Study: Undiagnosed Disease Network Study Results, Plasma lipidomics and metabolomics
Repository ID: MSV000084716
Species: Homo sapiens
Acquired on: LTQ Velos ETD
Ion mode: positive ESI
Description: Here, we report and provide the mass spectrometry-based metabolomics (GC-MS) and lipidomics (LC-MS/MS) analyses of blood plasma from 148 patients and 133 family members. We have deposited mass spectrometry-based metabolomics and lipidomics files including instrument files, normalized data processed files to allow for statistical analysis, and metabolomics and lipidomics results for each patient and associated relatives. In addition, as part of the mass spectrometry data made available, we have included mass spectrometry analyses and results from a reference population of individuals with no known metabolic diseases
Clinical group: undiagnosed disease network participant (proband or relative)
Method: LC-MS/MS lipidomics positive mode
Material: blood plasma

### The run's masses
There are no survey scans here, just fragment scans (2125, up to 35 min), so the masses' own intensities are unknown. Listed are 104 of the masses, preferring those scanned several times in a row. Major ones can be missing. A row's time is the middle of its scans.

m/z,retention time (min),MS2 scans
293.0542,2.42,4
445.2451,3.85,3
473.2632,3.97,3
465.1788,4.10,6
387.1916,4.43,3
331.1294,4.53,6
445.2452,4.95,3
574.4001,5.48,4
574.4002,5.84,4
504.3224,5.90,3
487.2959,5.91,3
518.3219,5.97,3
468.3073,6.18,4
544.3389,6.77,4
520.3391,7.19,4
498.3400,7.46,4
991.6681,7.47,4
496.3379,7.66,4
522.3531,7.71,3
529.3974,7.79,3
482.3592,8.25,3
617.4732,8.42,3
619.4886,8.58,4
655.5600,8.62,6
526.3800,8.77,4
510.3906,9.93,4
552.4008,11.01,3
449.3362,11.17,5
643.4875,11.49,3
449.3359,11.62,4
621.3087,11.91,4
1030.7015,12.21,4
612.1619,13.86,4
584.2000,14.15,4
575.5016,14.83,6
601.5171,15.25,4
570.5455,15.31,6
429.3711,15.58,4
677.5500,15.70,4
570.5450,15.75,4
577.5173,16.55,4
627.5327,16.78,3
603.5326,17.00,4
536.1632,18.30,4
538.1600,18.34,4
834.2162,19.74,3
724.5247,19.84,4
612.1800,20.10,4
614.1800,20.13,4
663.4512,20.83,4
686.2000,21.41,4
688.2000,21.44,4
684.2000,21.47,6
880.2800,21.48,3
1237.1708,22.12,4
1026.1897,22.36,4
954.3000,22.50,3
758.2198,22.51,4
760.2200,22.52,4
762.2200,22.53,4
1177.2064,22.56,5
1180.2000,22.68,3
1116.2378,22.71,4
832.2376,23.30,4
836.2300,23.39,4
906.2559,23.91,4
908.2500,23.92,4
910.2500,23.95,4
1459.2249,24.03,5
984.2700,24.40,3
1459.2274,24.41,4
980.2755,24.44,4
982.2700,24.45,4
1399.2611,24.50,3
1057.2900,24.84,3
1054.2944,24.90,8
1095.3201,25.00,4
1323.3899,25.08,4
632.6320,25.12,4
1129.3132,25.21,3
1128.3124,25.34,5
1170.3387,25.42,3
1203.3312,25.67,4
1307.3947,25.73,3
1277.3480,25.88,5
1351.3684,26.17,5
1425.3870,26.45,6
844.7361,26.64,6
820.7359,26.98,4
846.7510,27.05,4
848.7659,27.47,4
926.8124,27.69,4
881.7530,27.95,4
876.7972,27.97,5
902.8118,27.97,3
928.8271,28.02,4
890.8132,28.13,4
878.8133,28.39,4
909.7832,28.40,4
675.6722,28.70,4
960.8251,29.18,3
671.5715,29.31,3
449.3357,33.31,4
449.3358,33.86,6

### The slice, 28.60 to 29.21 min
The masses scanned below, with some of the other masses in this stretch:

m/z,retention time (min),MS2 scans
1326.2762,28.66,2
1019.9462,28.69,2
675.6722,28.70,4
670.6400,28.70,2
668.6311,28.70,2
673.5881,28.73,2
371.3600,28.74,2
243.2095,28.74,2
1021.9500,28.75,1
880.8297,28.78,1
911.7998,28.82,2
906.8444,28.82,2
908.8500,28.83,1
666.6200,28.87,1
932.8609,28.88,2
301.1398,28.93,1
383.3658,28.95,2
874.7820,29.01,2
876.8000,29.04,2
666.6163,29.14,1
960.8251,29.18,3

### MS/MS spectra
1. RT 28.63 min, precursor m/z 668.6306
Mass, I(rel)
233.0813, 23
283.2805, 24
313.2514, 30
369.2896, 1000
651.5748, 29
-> Ion formula probably C45H82NO2+. A better scan would help confirm this. Some main peaks are unassigned, so the spectrum may be mixed.

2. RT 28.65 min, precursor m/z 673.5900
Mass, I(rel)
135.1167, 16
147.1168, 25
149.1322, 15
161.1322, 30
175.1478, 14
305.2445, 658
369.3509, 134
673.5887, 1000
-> Assigned product ions: 369.3509 C27H45+, 305.2445 C18H34NaO2+, 161.1322 C12H17+. Ion C45H78NaO2+, likely [M+Na]+ of C45H78O2; structure open. Likely class: Steroids and steroid derivatives.

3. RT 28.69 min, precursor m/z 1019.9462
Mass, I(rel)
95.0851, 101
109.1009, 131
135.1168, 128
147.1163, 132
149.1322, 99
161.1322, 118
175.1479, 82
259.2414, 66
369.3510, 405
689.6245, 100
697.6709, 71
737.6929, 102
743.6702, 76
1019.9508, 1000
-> Ion formula probably C72H123O2+. A better scan would help confirm this.
Chance of each structure for C72H122O2 [M+H]+:
- CC(C)CCCC(C)C1CCC2C3CC=C4CC(CCCCCCCCC=CCCCCCCCC(=O)OC5CCC6(C)C(=CCC7C6CCC6(C)C(C(C)CCCC(C)C)CCC76)C5)CCC4(C)C3CCC12C 0.25
- something else 0.75

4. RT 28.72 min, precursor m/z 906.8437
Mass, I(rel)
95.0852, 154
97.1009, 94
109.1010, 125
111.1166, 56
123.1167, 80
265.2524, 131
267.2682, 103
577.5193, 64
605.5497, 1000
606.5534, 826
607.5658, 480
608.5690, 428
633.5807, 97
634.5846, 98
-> Assigned product ions: 607.5658 C39H75O4+, 605.5497 C39H73O4+, 267.2682 C18H35O+, 265.2524 C18H33O+, 109.1010 C8H13+, 95.0852 C7H11+. [M+NH4]+ of TG 54:1, C57H108O6 (rule-based lipid annotation).

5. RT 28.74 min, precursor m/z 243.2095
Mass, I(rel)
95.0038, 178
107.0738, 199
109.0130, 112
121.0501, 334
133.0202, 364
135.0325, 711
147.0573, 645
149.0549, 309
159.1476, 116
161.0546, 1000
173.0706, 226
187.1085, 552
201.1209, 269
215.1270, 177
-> Ion formula C18H27+; adduct and structure open. A better scan would help confirm this. Some main peaks are unassigned, so the spectrum may be mixed.

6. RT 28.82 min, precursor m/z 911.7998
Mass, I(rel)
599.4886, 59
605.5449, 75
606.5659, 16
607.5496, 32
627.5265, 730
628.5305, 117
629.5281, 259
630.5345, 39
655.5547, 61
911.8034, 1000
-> Elutes with scan 4, and the two masses fit one molecule, C57H108O6, as [M+NH4]+ there and [M+Na]+ here. So this ion is probably C57H108NaO6+.

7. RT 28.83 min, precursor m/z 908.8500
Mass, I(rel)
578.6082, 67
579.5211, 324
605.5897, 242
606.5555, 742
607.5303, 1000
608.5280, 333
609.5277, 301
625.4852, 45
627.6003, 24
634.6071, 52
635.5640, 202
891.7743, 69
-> Ion formula probably C57H112NO6+. What was isolated is the M+2 isotope of that ion.

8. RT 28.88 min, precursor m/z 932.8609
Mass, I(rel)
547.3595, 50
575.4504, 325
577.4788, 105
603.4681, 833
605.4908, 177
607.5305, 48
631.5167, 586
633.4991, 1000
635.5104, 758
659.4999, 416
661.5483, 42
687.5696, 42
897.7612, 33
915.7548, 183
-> Assigned product ions: 607.5305 C38H71O5+, 577.4788 C36H65O5+. Ion formula probably C59H114NO6+. Some main peaks are unassigned, so the spectrum may be mixed.

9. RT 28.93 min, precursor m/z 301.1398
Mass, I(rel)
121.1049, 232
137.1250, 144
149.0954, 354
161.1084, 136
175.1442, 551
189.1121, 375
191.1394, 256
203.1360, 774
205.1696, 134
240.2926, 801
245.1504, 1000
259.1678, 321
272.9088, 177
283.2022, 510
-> Fragments: 245.1504 C14H22NaO2+, 189.1121 C9H17O4+. Ion formula probably C16H22NaO4+.

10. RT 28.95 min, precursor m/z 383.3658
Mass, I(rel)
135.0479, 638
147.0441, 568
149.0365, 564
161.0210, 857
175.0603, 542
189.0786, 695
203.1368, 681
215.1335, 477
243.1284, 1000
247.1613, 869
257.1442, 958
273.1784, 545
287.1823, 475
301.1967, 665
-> Ion formula C28H47+; adduct and structure open. A better scan would help confirm this. Some main peaks are unassigned, so the spectrum may be mixed.

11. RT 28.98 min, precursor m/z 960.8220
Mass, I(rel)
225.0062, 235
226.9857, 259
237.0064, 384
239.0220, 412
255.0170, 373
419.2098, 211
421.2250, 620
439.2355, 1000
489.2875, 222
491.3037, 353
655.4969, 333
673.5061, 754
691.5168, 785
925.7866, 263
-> Neutral losses: H2O + NH3 to 925.7866.

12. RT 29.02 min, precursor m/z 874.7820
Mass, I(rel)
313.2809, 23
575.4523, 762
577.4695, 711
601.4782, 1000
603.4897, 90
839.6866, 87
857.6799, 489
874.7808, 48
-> Ion formula probably C55H104NO6+. Some main peaks are unassigned, so the spectrum may be mixed.

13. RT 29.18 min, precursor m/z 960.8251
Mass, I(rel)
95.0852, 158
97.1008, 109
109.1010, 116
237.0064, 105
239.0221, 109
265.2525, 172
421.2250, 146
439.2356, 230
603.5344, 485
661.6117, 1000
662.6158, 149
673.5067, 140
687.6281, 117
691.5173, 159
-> Low-mass fragments fit 109.1010 C8H13+, 97.1008 C7H13+, 95.0852 C7H11+.

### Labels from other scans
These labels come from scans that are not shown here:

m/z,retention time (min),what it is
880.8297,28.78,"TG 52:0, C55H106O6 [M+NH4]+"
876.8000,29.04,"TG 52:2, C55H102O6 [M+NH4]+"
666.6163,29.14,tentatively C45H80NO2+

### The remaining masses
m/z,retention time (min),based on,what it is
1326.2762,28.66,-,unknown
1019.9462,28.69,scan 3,tentatively C72H123O2+
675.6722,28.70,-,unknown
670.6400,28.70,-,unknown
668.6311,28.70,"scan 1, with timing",probably [M+NH4]+ of the molecule that gives 673.5881 (C45H78O2)
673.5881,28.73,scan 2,probably C45H78O2 [M+Na]+
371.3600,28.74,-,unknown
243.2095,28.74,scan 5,probably C18H27+ (the spectrum may be mixed)
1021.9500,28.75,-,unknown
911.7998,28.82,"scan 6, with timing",probably [M+Na]+ of the molecule that gives 906.8444 (TG 54:1)
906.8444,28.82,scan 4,"TG 54:1, C57H108O6 [M+NH4]+"
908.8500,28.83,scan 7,perhaps an isotope peak of C57H112NO6+
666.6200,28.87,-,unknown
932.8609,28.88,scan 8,tentatively C59H114NO6+ (the spectrum may be mixed)
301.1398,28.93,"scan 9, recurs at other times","tentatively C16H22NaO4+ (perhaps background, or a peak's tail)"
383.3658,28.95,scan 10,probably C28H47+ (the spectrum may be mixed)
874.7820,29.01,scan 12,tentatively C55H104NO6+ (the spectrum may be mixed)
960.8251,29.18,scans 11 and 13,unknown

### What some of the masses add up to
- At 28.73 min, 2 masses probably come from one molecule, C45H78O2: 673.5881 [M+Na]+ and 668.6311 [M+NH4]+.
- At 28.82 min, 2 masses probably come from one molecule, TG 54:1 (C57H108O6): 906.8444 [M+NH4]+ and 911.7998 [M+Na]+.